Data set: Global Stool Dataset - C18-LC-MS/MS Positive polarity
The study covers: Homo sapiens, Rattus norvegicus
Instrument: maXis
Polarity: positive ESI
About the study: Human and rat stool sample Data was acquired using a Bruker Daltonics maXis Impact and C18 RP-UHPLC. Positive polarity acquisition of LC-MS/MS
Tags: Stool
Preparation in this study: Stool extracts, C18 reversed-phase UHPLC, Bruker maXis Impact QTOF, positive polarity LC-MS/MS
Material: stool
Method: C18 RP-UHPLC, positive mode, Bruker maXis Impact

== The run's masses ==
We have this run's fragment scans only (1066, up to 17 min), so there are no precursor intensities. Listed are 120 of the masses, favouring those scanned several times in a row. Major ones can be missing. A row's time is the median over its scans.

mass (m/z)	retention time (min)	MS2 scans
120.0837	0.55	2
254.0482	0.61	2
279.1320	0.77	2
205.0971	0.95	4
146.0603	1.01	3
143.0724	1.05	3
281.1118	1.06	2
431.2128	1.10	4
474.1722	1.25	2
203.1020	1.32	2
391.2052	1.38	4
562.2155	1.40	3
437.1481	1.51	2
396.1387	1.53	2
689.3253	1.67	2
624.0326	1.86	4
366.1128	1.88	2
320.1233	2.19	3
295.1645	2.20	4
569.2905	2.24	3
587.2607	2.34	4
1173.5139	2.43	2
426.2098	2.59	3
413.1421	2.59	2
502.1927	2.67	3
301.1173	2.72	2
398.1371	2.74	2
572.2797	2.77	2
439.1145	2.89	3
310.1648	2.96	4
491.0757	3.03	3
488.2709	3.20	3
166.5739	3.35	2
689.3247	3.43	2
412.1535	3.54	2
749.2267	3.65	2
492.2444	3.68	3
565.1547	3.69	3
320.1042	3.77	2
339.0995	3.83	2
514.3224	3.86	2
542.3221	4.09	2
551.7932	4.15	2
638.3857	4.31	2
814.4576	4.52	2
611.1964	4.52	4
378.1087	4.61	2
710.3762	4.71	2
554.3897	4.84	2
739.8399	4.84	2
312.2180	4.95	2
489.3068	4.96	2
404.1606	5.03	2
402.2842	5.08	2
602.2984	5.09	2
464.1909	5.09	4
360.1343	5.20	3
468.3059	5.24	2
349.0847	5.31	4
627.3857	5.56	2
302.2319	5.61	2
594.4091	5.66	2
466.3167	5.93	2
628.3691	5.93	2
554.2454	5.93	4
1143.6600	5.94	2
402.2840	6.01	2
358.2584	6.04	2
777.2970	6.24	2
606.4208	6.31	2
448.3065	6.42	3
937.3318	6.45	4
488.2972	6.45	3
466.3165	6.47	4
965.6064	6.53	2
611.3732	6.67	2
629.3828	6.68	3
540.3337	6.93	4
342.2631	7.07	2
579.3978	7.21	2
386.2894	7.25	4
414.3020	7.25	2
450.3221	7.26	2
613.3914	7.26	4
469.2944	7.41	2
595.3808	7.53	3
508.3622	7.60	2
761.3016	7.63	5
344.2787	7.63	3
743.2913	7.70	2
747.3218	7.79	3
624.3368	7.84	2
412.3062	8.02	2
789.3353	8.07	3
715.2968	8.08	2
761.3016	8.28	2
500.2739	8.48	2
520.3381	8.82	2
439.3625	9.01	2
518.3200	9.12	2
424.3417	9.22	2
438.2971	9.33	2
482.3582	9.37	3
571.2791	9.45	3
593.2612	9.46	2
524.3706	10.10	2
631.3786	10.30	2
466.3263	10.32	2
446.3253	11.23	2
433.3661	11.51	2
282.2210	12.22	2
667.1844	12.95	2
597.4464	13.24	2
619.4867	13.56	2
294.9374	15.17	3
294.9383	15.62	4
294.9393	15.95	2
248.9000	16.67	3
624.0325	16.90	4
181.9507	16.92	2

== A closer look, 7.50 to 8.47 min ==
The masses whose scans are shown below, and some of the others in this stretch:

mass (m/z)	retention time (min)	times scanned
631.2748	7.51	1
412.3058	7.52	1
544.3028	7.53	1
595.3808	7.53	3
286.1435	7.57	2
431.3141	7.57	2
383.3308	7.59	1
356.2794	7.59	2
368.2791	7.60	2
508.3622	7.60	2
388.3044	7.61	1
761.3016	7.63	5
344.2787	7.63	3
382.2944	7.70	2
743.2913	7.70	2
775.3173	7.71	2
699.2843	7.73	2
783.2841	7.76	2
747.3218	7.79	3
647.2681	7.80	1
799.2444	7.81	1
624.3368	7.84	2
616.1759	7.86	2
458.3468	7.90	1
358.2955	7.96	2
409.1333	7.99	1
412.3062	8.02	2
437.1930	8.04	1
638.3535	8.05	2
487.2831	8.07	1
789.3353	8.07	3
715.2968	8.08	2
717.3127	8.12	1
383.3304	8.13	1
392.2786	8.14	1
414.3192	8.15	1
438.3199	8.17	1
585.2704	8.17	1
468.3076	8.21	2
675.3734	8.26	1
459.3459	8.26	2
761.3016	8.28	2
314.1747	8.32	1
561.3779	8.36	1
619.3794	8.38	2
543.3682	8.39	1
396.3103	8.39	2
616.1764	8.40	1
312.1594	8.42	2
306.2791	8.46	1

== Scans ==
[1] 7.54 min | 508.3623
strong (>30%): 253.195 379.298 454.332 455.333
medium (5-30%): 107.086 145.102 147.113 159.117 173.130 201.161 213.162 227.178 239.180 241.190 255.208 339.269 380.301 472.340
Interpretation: Likely formula C29H49NO6 ([M+H]+, ion C29H50NO6+). Likely class: Steroids and steroid derivatives.
Peaks: 472.340 C29H46NO4+ (2 H2O lost) | 454.332 C29H44NO3+ (3 H2O lost) | 380.301 C19H42NO6+ | 379.298 C27H39O+ | 255.208 C19H27+ | 253.195 C19H25+ | 239.180 C18H23+ | 227.178 C17H23+ | 213.162 C16H21+ | 173.130 C13H17+ | 159.117 C12H15+ | 145.102 C11H13+ | 107.086 C8H11+
Chance of each structure for C29H49NO6 [M+H]+: CC(CCCC(C)C1CCC2C3C(O)CC4CC(O)CCC4(C)C3CC(O)C12C)C(=O)NCC(=O)O (in silico) 16% | something else 84%

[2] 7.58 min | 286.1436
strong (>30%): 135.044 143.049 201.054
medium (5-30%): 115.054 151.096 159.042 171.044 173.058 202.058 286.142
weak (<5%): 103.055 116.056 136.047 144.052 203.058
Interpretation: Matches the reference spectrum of Piperine. Formula C17H19NO3, ion [M+H]+, structure O=C(C=CC=Cc1ccc2c(c1)OCO2)N1CCCCC1. Compound class: Alkaloids and derivatives.
Peaks: 286.142 C17H20NO3+ (precursor) | 201.054 C12H9O3+ (*C(=O)C=CC=Cc1ccc2c(c1)OCO2) | 173.058 C11H9O2+ (*C=CC=Cc1ccc2c(c1)OCO2) | 171.044 C11H7O2+ | 143.049 C10H7O+ | 135.044 C8H7O2+ | 115.054 C9H7+ | 103.055 C8H7+

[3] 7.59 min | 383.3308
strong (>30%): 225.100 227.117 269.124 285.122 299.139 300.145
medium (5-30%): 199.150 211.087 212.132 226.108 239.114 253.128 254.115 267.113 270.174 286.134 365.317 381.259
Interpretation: Not annotated.

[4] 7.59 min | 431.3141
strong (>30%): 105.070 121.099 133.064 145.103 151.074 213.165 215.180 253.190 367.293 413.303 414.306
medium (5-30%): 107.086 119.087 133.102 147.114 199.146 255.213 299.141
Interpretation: Composition C27H43O4+; not identified further.
Peaks: 413.303 C27H41O3+ (H2O lost) | 215.180 C16H23+ | 213.165 C16H21+ | 199.146 C15H19+ | 151.074 C9H11O2+ | 133.102 C10H13+ | 133.064 C9H9O+ | 121.099 C9H13+ | 107.086 C8H11+ | 105.070 C8H9+

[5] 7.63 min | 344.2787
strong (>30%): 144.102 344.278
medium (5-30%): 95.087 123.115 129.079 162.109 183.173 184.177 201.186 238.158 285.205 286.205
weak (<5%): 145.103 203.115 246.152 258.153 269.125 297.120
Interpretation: Composition C19H38NO4+; not identified further. Likely class: Fatty Acyls.
Peaks: 344.278 C19H38NO4+ (precursor) | 285.205 C16H29O4+ (C3H9N lost) | 201.186 C12H25O2+ | 183.173 C12H23O+ | 144.102 C7H14NO2+ | 123.115 C9H15+ | 95.087 C7H11+

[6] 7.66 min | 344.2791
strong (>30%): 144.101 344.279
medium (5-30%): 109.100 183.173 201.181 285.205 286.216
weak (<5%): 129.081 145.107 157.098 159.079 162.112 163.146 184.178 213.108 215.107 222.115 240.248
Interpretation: Composition C19H38NO4+; not identified further. Likely class: Fatty Acyls.
Peaks: 344.279 C19H38NO4+ (precursor) | 285.205 C16H29O4+ (C3H9N lost) | 183.173 C12H23O+ | 163.146 C12H19+ | 162.112 C7H16NO3+ | 159.079 C11H11O+ | 144.101 C7H14NO2+ | 109.100 C8H13+

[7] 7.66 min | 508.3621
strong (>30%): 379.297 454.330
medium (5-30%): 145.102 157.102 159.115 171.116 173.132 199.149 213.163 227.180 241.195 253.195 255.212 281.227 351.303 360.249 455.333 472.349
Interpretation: Likely formula C29H49NO6 ([M+H]+, ion C29H50NO6+). Likely class: Steroids and steroid derivatives.
Peaks: 454.330 C29H44NO3+ (3 H2O lost) | 379.297 C27H39O+ | 351.303 C26H39+ | 255.212 C19H27+ | 253.195 C19H25+ | 241.195 C18H25+ | 227.180 C17H23+ | 213.163 C16H21+ | 199.149 C15H19+ | 173.132 C13H17+ | 171.116 C13H15+ | 159.115 C12H15+ | 157.102 C12H13+ | 145.102 C11H13+
Chance of each structure for C29H49NO6 [M+H]+: CC(CCCC(C)C1CCC2C3C(O)CC4CC(O)CCC4(C)C3CC(O)C12C)C(=O)NCC(=O)O (in silico) 16% | something else 84%

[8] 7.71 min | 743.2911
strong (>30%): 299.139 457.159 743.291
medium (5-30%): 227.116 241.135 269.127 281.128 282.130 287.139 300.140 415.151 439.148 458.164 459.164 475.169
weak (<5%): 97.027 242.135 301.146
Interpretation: Ion formula probably C39H43N4O11+. Likely class: Tetrapyrroles and derivatives.
Peaks: 743.291 C39H43N4O11+ (precursor) | 299.139 C17H19N2O3+ | 281.128 C17H17N2O2+ | 269.127 C16H17N2O2+ | 242.135 C7H20N3O6+ | 241.135 C15H17N2O+ | 227.116 C14H15N2O+ | 97.027 C5H5O2+

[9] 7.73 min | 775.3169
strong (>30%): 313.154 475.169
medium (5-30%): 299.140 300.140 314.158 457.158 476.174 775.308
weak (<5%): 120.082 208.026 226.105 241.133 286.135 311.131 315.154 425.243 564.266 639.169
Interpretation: Likely formula C40H46N4O12 ([M+H]+, ion C40H47N4O12+). Likely class: Tetrapyrroles and derivatives.
Peaks: 775.308 C40H47N4O12+ (precursor) | 313.154 C18H21N2O3+ | 241.133 C15H17N2O+ | 120.082 C8H10N+

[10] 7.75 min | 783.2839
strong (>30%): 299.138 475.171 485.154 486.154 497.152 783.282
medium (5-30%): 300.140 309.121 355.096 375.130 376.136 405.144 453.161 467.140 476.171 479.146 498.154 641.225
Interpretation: Ion formula probably C39H44N4NaO12+. A better scan would help confirm this.

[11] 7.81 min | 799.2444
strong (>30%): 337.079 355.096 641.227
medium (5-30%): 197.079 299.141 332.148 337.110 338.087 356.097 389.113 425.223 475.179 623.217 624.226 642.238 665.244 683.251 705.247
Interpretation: Losses from the precursor: C6H8O6 to 623.217.

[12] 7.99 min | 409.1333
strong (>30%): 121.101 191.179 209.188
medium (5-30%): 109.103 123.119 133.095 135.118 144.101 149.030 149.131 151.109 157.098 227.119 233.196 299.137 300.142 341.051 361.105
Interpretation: By mass alone: 135.118 C10H15+, 133.095 C5H13N2O2+.

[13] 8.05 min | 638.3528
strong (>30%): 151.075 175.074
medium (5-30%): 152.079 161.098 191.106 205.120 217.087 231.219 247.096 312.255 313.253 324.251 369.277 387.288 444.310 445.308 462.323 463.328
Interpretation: Likely formula C33H51NO11 ([M+H]+, ion C33H52NO11+).
Peaks: 462.323 C27H44NO5+ | 445.308 C31H41O2+ | 444.310 C27H42NO4+ | 387.288 C25H39O3+ | 369.277 C25H37O2+ | 324.251 C19H34NO3+ | 313.253 C22H33O+ | 312.255 C18H34NO3+ | 247.096 C14H15O4+ | 217.087 C13H13O3+ | 205.120 C13H17O2+ | 191.106 C12H15O2+ | 175.074 C11H11O2+ | 151.075 C9H11O2+

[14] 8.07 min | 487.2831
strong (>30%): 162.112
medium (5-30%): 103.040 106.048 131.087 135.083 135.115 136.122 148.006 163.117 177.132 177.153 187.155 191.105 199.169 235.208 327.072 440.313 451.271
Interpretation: By mass alone: 106.048 C3H8NO3+.

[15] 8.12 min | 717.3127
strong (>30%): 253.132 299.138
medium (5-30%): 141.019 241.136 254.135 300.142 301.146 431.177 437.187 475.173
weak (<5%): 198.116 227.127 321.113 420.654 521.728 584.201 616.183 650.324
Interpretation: Unknown.

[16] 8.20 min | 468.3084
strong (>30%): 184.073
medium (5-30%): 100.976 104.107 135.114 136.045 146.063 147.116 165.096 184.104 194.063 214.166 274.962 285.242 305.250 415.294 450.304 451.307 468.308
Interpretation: lysophosphatidylcholine; LPC 14:0; C22H46NO7P; [M+H]+.
Peaks: 468.308 C22H47NO7P+ (precursor) | 305.250 C20H33O2+ | 285.242 C17H33O3+ | 184.073 C5H15NO4P+ | 147.116 C11H15+ | 104.107 C5H14NO+

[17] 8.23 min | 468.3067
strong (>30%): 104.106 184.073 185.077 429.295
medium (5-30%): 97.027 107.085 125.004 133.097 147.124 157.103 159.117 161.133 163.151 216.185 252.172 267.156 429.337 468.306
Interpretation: lysophosphatidylcholine; LPC 14:0; C22H46NO7P; [M+H]+.
Peaks: 468.306 C22H47NO7P+ (precursor) | 429.295 C20H46O7P+ (C2HN lost) | 184.073 C5H15NO4P+ | 161.133 C12H17+ | 159.117 C12H15+ | 107.085 C8H11+ | 104.106 C5H14NO+ | 97.027 C5H5O2+

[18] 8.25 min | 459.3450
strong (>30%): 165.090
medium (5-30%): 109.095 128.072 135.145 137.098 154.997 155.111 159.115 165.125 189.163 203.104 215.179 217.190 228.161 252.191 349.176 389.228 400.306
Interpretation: Ion formula probably C29H47O4+.
Peaks: 215.179 C16H23+ | 203.104 C13H15O2+ | 189.163 C14H21+ | 165.125 C11H17O+ | 165.090 C10H13O2+ | 159.115 C12H15+

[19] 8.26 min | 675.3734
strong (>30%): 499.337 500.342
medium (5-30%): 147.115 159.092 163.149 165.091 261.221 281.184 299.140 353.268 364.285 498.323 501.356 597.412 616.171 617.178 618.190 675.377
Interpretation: Composition C35H56NaO11+; not identified further. A better scan would help confirm this.
Peaks: 675.377 C35H56NaO11+ (precursor) | 499.337 C29H48NaO5+ | 281.184 C18H26NaO+ | 165.091 C10H13O2+ | 163.149 C12H19+

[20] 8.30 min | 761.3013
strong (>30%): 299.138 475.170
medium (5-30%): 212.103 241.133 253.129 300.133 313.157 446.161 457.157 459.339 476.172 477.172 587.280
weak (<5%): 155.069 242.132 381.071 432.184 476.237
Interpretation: Likely formula C39H44N4O12 ([M+H]+, ion C39H45N4O12+). Likely class: Tetrapyrroles and derivatives. A better scan would help confirm this.
Peaks: 300.133 C16H18N3O3+ | 299.138 C17H19N2O3+ | 242.132 C7H20N3O6+ | 241.133 C15H17N2O+ | 212.103 C9H14N3O3+ | 155.069 C8H11O3+
Chance of each structure for C39H44N4O12 [M+H]+: Bilirubin glucuronide, C=CC1=C(C)C(=Cc2[nH]c(Cc3[nH]c(C=C4NC(=O)C(C)=C4C=C)c(C)c3CCC(=O)O)c(CCC(=O)OC3OC(C(=O)O)C(O)C(O)C3O)c2C)NC1=O 18% | mono(glucosyluronic acid)bilirubin, C=CC1=C(C)C(=Cc2[nH]c(Cc3[nH]c(C=C4NC(=O)C(C)=C4C=C)c(C)c3CCC(=O)OC3OC(C(=O)O)C(O)C(O)C3O)c(CCC(=O)O)c2C)NC1=O 10% | C=CC1=C(C)C(=Cc2[nH]c(Cc3[nH]c(C=C4NC(=O)C(C)=C4C=C)c(C)c3CCC(=O)O)c(CCC(=O)OC3C(O)OC(C(=O)O)C(O)C3O)c2C)NC1=O 10% | C=CC1=C(C)C(=Cc2[nH]c(Cc3[nH]c(C=C4NC(=O)C(C)=C4C=C)c(C)c3CCC(=O)OC3C(O)C(O)OC(C(=O)O)C3O)c(CCC(=O)O)c2C)NC1=O 3% | C=CC1=C(C)C(=Cc2[nH]c(Cc3[nH]c(C=C4NC(=O)C(C)=C4C=C)c(C)c3CCC(=O)O)c(CCC(=O)OC3C(O)C(O)OC(C(=O)O)C3O)c2C)NC1=O 3% | something else 56%

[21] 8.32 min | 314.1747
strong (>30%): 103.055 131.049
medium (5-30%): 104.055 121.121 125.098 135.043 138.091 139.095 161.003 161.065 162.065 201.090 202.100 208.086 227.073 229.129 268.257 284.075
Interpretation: Composition C19H24NO3+; not identified further.
Peaks: 201.090 C13H13O2+ | 138.091 C8H12NO+ | 135.043 C8H7O2+ | 131.049 C9H7O+ | 103.055 C8H7+

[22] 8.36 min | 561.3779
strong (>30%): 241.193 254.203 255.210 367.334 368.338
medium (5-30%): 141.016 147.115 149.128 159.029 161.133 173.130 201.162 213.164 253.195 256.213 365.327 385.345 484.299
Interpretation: Ion formula probably C33H53O7+.
Peaks: 385.345 C27H45O+ | 367.334 C27H43+ | 255.210 C19H27+ | 253.195 C19H25+ | 241.193 C18H25+ | 213.164 C16H21+ | 201.162 C15H21+ | 173.130 C13H17+ | 161.133 C12H17+ | 159.029 C6H7O5+ | 147.115 C11H15+ | 141.016 C6H5O4+
Chance of each structure for C33H52O7 [M+H]+: Vitamin D3 glucosiduronate, C=C1CCC(OC2OC(C(=O)O)C(O)C(O)C2O)CC1=CC=C1CCCC2(C)C1CCC2C(C)CCCC(C)C 35% | something else 65%

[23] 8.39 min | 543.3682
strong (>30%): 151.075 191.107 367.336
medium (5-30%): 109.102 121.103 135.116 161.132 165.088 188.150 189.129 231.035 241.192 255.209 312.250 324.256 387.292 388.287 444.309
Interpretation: Ion formula probably C33H51O6+.
Peaks: 387.292 C25H39O3+ | 367.336 C27H43+ | 255.209 C19H27+ | 241.192 C18H25+ | 191.107 C12H15O2+ | 161.132 C12H17+ | 151.075 C9H11O2+ | 135.116 C10H15+ | 109.102 C8H13+

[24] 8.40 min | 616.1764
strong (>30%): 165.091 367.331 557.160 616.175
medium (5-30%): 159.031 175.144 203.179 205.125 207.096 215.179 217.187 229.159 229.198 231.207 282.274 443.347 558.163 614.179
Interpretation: Unknown.

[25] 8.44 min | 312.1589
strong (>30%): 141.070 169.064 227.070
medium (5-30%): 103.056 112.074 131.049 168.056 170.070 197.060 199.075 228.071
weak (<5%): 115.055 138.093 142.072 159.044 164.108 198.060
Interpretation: Composition C19H22NO3+; not identified further. Likely class: Benzodioxoles.
Peaks: 227.070 C14H11O3+ (C5H11N lost) | 199.075 C13H11O2+ | 197.060 C13H9O2+ | 169.064 C12H9O+ | 164.108 C10H14NO+ | 159.044 C10H7O2+ | 141.070 C11H9+ | 131.049 C9H7O+ | 115.055 C9H7+ | 112.074 C6H10NO+

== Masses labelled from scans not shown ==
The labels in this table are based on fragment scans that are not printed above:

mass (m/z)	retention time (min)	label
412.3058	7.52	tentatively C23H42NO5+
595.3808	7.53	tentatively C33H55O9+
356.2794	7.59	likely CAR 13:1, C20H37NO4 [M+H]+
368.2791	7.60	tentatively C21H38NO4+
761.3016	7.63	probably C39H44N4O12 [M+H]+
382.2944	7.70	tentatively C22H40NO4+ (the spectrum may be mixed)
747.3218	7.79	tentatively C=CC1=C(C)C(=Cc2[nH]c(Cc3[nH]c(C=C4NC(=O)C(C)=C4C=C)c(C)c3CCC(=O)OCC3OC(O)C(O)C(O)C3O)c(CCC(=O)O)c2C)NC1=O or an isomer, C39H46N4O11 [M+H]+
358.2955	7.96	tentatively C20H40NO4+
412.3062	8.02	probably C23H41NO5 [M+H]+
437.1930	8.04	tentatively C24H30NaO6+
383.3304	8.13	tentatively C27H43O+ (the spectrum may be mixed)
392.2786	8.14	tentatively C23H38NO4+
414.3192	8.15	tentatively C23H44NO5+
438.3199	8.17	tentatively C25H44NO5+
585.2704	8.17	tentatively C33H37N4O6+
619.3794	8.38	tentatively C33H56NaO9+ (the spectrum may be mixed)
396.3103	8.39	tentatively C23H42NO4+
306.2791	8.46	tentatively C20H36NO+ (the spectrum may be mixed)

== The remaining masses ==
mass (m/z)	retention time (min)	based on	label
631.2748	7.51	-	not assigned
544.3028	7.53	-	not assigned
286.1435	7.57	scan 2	putatively Piperine, C17H19NO3 [M+H]+
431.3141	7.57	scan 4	C27H43O4+
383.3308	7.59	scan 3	not assigned
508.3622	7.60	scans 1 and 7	probably C29H49NO6 [M+H]+
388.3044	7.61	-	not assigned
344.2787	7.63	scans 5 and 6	C19H38NO4+
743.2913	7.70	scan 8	tentatively C39H43N4O11+
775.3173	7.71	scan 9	probably C40H46N4O12 [M+H]+
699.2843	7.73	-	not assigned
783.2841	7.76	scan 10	tentatively C39H44N4NaO12+
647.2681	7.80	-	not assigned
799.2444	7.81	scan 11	not assigned
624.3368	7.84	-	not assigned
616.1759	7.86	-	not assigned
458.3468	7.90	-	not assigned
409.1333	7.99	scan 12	not assigned
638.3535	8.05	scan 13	probably C33H51NO11 [M+H]+
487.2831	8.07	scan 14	not assigned
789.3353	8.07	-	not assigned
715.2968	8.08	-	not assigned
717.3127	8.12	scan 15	not assigned
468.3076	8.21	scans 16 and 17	LPC 14:0, C22H46NO7P [M+H]+
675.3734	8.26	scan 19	probably C35H56NaO11+
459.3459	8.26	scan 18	tentatively C29H47O4+
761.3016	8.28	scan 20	probably C39H44N4O12 [M+H]+
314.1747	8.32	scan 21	C19H24NO3+
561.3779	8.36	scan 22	tentatively C33H53O7+
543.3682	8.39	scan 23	tentatively C33H51O6+
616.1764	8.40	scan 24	not assigned
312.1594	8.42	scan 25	C19H22NO3+